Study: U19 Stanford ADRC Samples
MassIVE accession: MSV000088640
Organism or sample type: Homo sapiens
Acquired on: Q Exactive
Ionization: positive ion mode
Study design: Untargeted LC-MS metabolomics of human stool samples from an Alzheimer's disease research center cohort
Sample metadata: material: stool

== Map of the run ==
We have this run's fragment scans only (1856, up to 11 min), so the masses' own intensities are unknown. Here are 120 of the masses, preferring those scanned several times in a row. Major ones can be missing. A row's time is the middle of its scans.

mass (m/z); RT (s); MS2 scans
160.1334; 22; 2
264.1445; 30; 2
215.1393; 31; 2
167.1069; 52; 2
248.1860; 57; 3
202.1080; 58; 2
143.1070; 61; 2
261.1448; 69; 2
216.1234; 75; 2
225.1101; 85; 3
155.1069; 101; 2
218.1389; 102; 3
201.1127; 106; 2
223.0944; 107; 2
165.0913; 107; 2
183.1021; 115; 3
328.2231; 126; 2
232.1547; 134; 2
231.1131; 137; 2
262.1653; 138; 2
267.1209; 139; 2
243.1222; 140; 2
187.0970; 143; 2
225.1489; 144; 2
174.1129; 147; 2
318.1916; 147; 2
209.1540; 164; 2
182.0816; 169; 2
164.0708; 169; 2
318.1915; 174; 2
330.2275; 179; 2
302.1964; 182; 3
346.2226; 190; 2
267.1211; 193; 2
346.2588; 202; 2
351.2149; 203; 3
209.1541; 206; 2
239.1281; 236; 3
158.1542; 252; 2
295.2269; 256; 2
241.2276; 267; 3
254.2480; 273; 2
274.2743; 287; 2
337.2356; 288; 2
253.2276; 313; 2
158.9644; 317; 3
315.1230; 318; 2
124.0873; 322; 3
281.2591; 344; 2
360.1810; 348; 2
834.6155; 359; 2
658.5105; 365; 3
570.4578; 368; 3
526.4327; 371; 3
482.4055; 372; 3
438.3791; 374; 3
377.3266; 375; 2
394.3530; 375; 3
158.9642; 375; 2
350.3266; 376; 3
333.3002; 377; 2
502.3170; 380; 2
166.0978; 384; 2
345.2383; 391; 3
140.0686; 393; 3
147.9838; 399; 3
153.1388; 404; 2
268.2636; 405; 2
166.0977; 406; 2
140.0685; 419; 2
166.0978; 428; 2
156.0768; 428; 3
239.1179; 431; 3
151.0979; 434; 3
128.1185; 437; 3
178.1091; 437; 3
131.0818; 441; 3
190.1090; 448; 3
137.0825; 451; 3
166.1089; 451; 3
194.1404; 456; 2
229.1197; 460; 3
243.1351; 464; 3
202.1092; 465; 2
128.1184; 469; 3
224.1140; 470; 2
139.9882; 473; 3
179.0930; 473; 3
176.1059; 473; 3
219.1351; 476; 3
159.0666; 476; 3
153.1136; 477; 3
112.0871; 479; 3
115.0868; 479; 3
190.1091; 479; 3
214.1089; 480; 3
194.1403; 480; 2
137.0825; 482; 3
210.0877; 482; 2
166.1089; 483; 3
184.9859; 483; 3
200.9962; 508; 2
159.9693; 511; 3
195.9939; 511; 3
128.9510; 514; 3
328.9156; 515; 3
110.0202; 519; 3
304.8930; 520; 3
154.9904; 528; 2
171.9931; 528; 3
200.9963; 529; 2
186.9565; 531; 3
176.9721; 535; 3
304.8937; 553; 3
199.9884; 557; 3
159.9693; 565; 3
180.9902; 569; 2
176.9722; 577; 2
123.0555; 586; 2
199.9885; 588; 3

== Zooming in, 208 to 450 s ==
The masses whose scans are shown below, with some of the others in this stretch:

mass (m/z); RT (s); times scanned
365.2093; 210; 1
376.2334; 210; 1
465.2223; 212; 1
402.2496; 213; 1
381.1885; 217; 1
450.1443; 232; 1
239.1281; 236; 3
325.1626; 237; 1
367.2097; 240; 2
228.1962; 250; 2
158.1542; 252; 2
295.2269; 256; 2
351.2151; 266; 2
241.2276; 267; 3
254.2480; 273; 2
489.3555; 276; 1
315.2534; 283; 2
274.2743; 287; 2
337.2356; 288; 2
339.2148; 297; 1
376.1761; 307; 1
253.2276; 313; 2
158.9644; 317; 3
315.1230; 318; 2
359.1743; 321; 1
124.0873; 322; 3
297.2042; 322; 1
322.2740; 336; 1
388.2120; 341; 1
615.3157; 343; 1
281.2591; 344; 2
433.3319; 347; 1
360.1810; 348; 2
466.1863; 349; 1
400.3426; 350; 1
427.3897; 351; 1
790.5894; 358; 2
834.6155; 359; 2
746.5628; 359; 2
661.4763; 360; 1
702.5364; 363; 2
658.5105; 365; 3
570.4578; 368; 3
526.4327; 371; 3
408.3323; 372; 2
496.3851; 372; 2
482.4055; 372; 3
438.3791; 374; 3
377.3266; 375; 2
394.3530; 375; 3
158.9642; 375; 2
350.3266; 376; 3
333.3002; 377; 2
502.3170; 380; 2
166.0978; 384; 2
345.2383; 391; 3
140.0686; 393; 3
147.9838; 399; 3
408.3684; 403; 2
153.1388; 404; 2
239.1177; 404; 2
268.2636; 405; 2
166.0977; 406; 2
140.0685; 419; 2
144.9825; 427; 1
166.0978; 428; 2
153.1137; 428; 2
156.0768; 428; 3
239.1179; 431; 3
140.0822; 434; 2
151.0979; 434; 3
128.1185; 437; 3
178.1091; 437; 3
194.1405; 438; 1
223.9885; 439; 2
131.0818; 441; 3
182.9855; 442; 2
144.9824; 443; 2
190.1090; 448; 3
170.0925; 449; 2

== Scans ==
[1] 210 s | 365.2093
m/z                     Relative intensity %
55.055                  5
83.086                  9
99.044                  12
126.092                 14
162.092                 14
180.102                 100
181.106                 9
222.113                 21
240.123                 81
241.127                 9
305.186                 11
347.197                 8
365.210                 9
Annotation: Ranked ion formulas (unconfirmed): C19H29N2O5+, score 0.64. The first would be C19H28N2O5 as [M+H]+. Under C19H29N2O5+: peaks explained: 347.197 C19H27N2O4+, 305.186 C17H25N2O3+, 240.123 C12H18NO4+, 222.113 C12H16NO3+, 180.102 C10H14NO2+, 162.092 C10H12NO+, 126.092 C7H12NO+, 99.044 C5H7O2+, 83.086 C6H11+, 55.055 C4H7+.

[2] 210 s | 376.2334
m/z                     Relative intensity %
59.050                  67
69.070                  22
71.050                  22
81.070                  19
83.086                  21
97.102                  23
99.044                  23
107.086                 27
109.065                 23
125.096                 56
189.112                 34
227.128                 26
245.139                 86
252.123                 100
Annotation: Ion C18H34NO7+, likely [M+NH4]+ of C18H30O7; structure open. (p = 0.89).
Annotated peaks: 59.050 C3H7O+ | 69.070 C5H9+ | 71.050 C4H7O+ | 81.070 C6H9+ | 83.086 C6H11+ | 97.102 C7H13+ | 99.044 C5H7O2+ | 107.086 C8H11+ | 109.065 C7H9O+ | 125.096 C8H13O+ | 189.112 C9H17O4+ loss of C9H17NO3 | 227.128 C12H19O4+ loss of C6H15NO3 | 245.139 C12H21O5+ loss of C6H13NO2

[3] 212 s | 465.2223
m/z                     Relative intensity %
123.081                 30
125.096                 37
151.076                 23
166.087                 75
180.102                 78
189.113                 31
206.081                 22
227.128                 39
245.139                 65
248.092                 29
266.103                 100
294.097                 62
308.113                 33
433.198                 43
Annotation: Neutral losses: CH4O to 433.198. Small ions: 125.096 C8H13O+, 123.081 C8H11O+.

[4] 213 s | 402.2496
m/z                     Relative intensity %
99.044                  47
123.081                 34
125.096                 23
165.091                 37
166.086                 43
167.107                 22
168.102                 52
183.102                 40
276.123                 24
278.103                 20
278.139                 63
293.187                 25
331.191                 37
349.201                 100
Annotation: Ion formula probably C20H36NO7+. A better scan would help confirm this. (p = 0.77).
Annotated peaks: 99.044 C5H7O2+ | 123.081 C8H11O+ | 125.096 C8H13O+ | 165.091 C10H13O2+ | 166.086 C9H12NO2+ | 167.107 C10H15O2+ | 168.102 C9H14NO2+ | 183.102 C10H15O3+ | 331.191 C20H27O4+ | 349.201 C20H29O5+ loss of 2 H2O + NH3

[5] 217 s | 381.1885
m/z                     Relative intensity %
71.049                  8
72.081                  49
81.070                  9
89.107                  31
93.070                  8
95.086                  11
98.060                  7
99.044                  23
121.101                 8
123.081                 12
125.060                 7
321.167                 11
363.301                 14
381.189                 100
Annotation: Ion formula probably C18H30NaO7+. This ion alone may not settle the call. (p = 0.88).
Annotated peaks: 71.049 C4H7O+ | 81.070 C6H9+ | 93.070 C7H9+ | 95.086 C7H11+ | 99.044 C5H7O2+ | 121.101 C9H13+ | 123.081 C8H11O+ | 125.060 C7H9O2+ | 321.167 C16H26NaO5+ loss of C2H4O2 | 381.189 C18H30NaO7+ (precursor)

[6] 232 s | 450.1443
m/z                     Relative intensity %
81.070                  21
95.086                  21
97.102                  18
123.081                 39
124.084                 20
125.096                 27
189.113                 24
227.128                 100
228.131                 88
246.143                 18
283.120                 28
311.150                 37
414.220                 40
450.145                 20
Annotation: Small ions: 125.096 C8H13O+, 123.081 C8H11O+, 97.102 C7H13+, 95.086 C7H11+, 81.070 C6H9+.

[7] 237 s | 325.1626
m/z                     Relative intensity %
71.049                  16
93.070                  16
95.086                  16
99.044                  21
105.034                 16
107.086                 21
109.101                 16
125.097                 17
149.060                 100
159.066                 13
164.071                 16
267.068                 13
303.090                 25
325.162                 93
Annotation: Ion formula probably C15H26NaO6+. The call may need more than this one scan. (p = 0.57).
Annotated peaks: 71.049 C4H7O+ | 93.070 C7H9+ | 95.086 C7H11+ | 99.044 C5H7O2+ | 105.034 C7H5O+ | 107.086 C8H11+ | 109.101 C8H13+ | 125.097 C8H13O+ | 149.060 C9H9O2+ | 159.066 C7H11O4+ loss of C8H15NaO2 | 325.162 C15H26NaO6+ (precursor)

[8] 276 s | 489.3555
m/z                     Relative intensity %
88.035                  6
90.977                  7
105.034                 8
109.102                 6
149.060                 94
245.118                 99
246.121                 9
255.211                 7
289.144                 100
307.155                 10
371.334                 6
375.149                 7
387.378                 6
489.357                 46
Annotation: Small ions: 109.102 C8H13+.

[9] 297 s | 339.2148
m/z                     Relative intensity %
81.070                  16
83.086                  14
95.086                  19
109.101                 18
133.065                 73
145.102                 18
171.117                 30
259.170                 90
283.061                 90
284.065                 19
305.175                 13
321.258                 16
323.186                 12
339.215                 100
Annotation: Small ions: 171.117 C13H15+, 145.102 C11H13+, 109.101 C8H13+, 95.086 C7H11+, 83.086 C6H11+, 81.070 C6H9+.

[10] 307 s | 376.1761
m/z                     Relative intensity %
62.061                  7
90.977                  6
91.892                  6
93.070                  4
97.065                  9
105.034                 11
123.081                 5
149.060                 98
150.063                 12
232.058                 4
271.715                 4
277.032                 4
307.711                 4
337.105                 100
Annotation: The ion is C20H26NO6+. Much of the strong signal is not assigned to this ion.

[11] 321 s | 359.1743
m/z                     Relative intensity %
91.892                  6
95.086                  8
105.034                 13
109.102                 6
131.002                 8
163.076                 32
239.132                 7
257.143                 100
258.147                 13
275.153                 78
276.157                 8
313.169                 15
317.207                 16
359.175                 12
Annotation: Ranked ion formulas (unconfirmed): C15H27N4O4S+, score 0.18. Neutral losses: CH2O2 to 313.169. Small ions: 109.102 C8H13+, 95.086 C7H11+.

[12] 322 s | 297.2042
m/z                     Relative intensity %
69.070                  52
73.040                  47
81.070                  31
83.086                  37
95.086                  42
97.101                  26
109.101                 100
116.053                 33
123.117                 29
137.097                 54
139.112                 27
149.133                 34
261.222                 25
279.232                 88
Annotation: Probably MG 12:0, C15H30O4, as [M+Na]+. This ion alone may not settle the call. (p = 0.81).
Annotated peaks: 69.070 C5H9+ | 81.070 C6H9+ | 83.086 C6H11+ | 95.086 C7H11+ | 97.101 C7H13+ | 109.101 C8H13+ | 123.117 C9H15+ | 137.097 C9H13O+ | 139.112 C9H15O+ | 149.133 C11H17+

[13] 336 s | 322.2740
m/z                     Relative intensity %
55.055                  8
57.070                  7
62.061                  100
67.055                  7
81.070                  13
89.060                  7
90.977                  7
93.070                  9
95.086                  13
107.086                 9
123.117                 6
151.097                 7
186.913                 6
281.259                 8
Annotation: NAE 18:3, C20H35NO2, [M+H]+; N-acylethanolamine by its class-specific fragments. Double-bond position and branching are not determined.
Annotated peaks: 55.055 C4H7+ | 57.070 C4H9+ | 62.061 C2H8NO+ | 67.055 C5H7+ | 81.070 C6H9+ | 93.070 C7H9+ | 95.086 C7H11+ | 107.086 C8H11+ | 123.117 C9H15+ loss of C11H21NO2

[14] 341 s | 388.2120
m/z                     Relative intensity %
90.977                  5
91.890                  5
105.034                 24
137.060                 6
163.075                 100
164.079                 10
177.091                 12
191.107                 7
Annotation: Ion C22H30NO5+, likely [M+NH4]+ of C22H26O5; structure open. (p = 0.94).
Annotated peaks: 105.034 C7H5O+ | 137.060 C8H9O2+ | 163.075 C10H11O2+ | 177.091 C11H13O2+ | 191.107 C12H15O2+ loss of C10H15NO3

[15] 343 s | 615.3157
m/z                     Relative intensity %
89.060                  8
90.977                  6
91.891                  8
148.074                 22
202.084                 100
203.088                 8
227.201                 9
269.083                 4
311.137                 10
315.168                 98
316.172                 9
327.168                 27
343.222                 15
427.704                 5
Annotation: Ion C33H44N4NaO6+, likely [M+Na]+ of C33H44N4O6; structure open. (p = 0.94). Class: Tetrapyrroles and derivatives.
Annotated peaks: 148.074 C7H11NNaO+ | 202.084 C10H13NNaO2+ | 227.201 C14H27O2+ | 269.083 C17H9N4+
Possible structures for C33H44N4O6 [M+Na]+ (probability): C=CC1=C(C)C(Cc2[nH]c(CC3=C(CCC(=O)O)C(C)C(=CC4NC(=O)C(C)C4CC)N3)c(CCC(=O)O)c2C)NC1=O (14%) | none of these (86%)

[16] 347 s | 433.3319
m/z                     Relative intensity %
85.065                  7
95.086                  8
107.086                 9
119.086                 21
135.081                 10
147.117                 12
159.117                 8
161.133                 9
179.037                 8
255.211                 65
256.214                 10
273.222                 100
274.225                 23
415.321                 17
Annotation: The ion is C27H45O4+. (p = 1.00).
Annotated peaks: 85.065 C5H9O+ | 95.086 C7H11+ | 107.086 C8H11+ | 119.086 C9H11+ | 135.081 C9H11O+ | 147.117 C11H15+ | 159.117 C12H15+ | 161.133 C12H17+ | 255.211 C19H27+ loss of C8H18O4 | 273.222 C19H29O+ loss of C8H16O3 | 415.321 C27H43O3+ loss of H2O

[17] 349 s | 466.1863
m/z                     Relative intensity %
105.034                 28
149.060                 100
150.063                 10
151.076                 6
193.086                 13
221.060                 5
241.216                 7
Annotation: Ion C26H28NO7+, likely [M+NH4]+ of C26H24O7; structure open. (p = 0.95).
Annotated peaks: 105.034 C7H5O+ | 149.060 C9H9O2+ | 151.076 C9H11O2+ | 193.086 C11H13O3+ | 221.060 C15H9O2+
Possible structures for C26H24O7 [M+NH4]+ (probability): O=C(OCCOCCOC(=O)c1ccccc1COC(=O)c1ccccc1)c1ccccc1 (in silico) (11%) | none of these (89%)

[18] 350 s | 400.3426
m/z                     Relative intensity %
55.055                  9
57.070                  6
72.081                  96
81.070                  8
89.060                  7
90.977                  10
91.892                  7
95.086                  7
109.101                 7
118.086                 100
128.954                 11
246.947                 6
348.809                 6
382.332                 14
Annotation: The ion is C23H46NO4+. (p = 1.00). Class: Carboxylic acids and derivatives.
Annotated peaks: 55.055 C4H7+ | 57.070 C4H9+ | 72.081 C4H10N+ | 81.070 C6H9+ | 95.086 C7H11+ | 109.101 C8H13+ | 118.086 C5H12NO2+ | 382.332 C23H44NO3+ loss of H2O

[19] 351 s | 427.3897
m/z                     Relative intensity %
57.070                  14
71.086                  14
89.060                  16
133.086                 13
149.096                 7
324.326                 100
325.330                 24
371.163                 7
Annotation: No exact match. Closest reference: Myristamidopropyl betaine, CCCCCCCCCCCCCC(=O)NCCC[N+](C)(C)CC(=O)O ([M]+ 371.3268), shifted by +56.0626 (+C4H8). That gives C25H51N2O3+. The link is tentative.
Annotated peaks: 57.070 C4H9+ | 71.086 C5H11+ | 324.326 C21H42NO+ loss of C4H9NO2

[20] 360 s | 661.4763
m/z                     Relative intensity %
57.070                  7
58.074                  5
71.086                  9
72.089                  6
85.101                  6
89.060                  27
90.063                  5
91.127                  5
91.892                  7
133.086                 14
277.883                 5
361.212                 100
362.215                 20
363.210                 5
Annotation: Small ions: 133.086 C6H13O3+, 89.060 C4H9O2+, 85.101 C6H13+, 71.086 C5H11+, 57.070 C4H9+.

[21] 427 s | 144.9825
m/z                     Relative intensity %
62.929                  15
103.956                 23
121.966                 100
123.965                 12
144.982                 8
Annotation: Reads as inorganic or metal-containing ion. (p = 0.80)

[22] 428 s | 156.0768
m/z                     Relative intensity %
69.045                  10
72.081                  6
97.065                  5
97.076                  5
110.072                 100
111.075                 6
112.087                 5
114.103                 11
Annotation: Tentatively histidine, NC(Cc1c[nH]cn1)C(=O)O (C6H9N3O2, [M+H]+). (p = 0.62).
Annotated peaks: 69.045 C3H5N2+ loss of C3H5NO2 | 72.081 C4H10N+ loss of C2N2O2 | 97.076 C5H9N2+ loss of CHNO2 | 110.072 C5H8N3+ loss of CH2O2 | 112.087 C5H10N3+ loss of CO2
Possible structures for C6H9N3O2 [M+H]+ (probability): histidine, NC(Cc1c[nH]cn1)C(=O)O (62%) | none of these (38%)

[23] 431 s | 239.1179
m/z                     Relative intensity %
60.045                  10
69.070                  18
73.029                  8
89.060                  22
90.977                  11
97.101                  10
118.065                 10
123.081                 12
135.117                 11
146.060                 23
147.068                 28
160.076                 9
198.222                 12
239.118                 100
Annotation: Ion formula probably C15H15N2O+. A better scan would help confirm this. (p = 0.84).
Annotated peaks: 60.045 C2H6NO+ loss of C13H9N | 69.070 C5H9+ loss of C10H6N2O | 118.065 C8H8N+ loss of C7H7NO | 123.081 C8H11O+ loss of C7H4N2 | 146.060 C9H8NO+ loss of C6H7N | 147.068 C9H9NO+• | 160.076 C10H10NO+ loss of C5H5N | 239.118 C15H15N2O+ (precursor)

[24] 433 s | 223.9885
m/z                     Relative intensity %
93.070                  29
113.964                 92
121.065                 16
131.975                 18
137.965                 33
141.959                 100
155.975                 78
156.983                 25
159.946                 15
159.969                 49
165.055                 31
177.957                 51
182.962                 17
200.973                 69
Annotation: Reads as inorganic or metal-containing ion. (p = 0.80)

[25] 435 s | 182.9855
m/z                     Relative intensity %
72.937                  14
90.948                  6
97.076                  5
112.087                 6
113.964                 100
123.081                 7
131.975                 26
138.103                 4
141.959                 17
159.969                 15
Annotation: Reads as inorganic or metal-containing ion. (p = 0.80)

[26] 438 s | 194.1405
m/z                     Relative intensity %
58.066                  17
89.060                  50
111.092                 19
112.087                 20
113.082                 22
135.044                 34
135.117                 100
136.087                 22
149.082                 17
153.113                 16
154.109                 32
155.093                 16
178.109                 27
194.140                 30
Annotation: The ion is C9H16N5+. This ion alone may not settle the call. (p = 0.96).
Annotated peaks: 58.066 C3H8N+ loss of C6H8N4 | 111.092 C6H11N2+ loss of C3H5N3 | 112.087 C5H10N3+ loss of C4H6N2 | 113.082 C4H9N4+ loss of C5H7N | 136.087 C7H10N3+ loss of C2H6N2 | 149.082 C7H9N4+ loss of C2H7N | 153.113 C7H13N4+ loss of C2H3N | 154.109 C6H12N5+ loss of C3H4 | 178.109 C8H12N5+ loss of CH4 | 194.140 C9H16N5+ (precursor)

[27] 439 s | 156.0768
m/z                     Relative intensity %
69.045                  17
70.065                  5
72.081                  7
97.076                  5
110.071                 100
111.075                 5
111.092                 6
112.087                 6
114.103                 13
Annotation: Tentatively histidine, NC(Cc1c[nH]cn1)C(=O)O (C6H9N3O2, [M+H]+). (p = 0.63).
Annotated peaks: 69.045 C3H5N2+ loss of C3H5NO2 | 70.065 C4H8N+ loss of C2H2N2O2 | 72.081 C4H10N+ loss of C2N2O2 | 97.076 C5H9N2+ loss of CHNO2 | 110.071 C5H8N3+ loss of CH2O2 | 112.087 C5H10N3+ loss of CO2
Possible structures for C6H9N3O2 [M+H]+ (probability): histidine, NC(Cc1c[nH]cn1)C(=O)O (63%) | none of these (37%)

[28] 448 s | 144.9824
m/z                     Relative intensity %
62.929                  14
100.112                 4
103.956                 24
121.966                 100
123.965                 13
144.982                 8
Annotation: Reads as inorganic or metal-containing ion. (p = 0.80)

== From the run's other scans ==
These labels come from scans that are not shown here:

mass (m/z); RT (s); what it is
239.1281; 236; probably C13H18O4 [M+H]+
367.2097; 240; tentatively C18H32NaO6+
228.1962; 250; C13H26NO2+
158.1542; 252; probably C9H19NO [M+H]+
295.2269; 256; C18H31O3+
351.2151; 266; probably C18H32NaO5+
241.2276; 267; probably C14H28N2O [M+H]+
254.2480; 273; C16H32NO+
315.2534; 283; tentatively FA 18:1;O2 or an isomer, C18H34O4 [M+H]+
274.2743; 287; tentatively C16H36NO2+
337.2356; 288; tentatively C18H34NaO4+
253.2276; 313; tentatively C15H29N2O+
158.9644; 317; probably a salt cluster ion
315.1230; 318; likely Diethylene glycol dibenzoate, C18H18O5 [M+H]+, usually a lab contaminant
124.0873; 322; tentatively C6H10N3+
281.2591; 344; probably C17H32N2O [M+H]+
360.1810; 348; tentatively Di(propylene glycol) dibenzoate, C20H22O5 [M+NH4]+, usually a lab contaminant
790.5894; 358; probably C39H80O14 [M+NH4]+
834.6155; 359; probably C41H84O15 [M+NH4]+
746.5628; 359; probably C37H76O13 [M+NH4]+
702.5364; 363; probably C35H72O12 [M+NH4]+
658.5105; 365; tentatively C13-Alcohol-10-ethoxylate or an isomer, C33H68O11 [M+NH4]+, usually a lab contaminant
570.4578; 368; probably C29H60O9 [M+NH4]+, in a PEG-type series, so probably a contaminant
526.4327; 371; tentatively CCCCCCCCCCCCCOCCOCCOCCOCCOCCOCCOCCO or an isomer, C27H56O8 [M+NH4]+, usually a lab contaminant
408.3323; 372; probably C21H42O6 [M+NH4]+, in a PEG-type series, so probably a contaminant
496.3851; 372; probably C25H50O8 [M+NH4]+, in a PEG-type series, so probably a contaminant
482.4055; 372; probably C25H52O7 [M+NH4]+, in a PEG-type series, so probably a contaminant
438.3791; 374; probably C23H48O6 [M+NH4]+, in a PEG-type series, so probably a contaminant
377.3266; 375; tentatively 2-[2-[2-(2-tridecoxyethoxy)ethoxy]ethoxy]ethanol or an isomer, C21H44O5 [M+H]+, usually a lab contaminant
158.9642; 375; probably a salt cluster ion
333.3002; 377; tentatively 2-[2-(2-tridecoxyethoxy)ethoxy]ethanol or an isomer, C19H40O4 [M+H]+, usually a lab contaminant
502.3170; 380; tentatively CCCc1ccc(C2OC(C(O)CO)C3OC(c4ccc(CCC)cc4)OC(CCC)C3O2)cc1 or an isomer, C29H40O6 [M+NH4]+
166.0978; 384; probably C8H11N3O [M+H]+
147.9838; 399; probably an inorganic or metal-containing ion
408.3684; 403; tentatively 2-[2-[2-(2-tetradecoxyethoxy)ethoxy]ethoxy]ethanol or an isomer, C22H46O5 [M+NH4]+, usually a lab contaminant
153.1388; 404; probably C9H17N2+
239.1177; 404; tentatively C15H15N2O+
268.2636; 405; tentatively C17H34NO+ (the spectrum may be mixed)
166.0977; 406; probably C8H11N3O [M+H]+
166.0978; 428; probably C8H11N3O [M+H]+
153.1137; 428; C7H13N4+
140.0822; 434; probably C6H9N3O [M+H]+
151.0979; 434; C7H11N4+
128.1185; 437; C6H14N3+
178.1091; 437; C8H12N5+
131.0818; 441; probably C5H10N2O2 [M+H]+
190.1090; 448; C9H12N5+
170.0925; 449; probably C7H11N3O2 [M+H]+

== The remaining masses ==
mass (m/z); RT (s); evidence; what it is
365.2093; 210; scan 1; unlabelled
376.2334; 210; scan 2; probably C18H30O7 [M+NH4]+
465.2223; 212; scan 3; unlabelled
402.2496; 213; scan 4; tentatively C20H36NO7+
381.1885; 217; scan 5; tentatively C18H30NaO7+
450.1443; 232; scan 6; unlabelled
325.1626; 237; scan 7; tentatively C15H26NaO6+
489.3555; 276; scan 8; unlabelled
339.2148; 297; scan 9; unlabelled
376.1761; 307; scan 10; probably C20H26NO6+ (the spectrum may be mixed)
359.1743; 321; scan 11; unlabelled
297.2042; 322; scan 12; likely MG 12:0, C15H30O4 [M+Na]+
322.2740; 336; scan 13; NAE 18:3, C20H35NO2 [M+H]+
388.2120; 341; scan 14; probably C22H26O5 [M+NH4]+
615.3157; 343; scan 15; probably C33H44N4O6 [M+Na]+
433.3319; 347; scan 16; C27H45O4+
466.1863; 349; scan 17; probably C26H24O7 [M+NH4]+
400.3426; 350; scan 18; C23H46NO4+
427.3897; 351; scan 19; C25H51N2O3+
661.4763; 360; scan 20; unlabelled
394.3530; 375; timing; probably [M+NH4]+ of the molecule that gives 377.3266 (C21H44O5), usually a lab contaminant
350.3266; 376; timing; probably [M+NH4]+ of the molecule that gives 333.3002 (tentatively 2-[2-(2-tridecoxyethoxy)ethoxy]ethanol or an isomer), usually a lab contaminant
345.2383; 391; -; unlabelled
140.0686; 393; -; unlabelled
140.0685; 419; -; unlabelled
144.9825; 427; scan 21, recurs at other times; probably an inorganic or metal-containing ion (perhaps background, or a peak's tail)
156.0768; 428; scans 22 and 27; tentatively histidine, C6H9N3O2 [M+H]+
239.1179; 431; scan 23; tentatively C15H15N2O+
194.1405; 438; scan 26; probably C9H16N5+
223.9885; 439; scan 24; probably an inorganic or metal-containing ion
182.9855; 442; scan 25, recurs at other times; probably an inorganic or metal-containing ion (perhaps background, or a peak's tail)
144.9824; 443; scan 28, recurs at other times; probably an inorganic or metal-containing ion (perhaps background, or a peak's tail)

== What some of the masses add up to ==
- At 375 s, 2 masses probably come from one molecule, tentatively 2-[2-[2-(2-tridecoxyethoxy)ethoxy]ethoxy]ethanol or an isomer (C21H44O5), usually a lab contaminant: 377.3266 [M+H]+ and 394.3530 [M+NH4]+.
- At 377 s, 2 masses probably come from one molecule, tentatively 2-[2-(2-tridecoxyethoxy)ethoxy]ethanol or an isomer (C19H40O4), usually a lab contaminant: 333.3002 [M+H]+ and 350.3266 [M+NH4]+.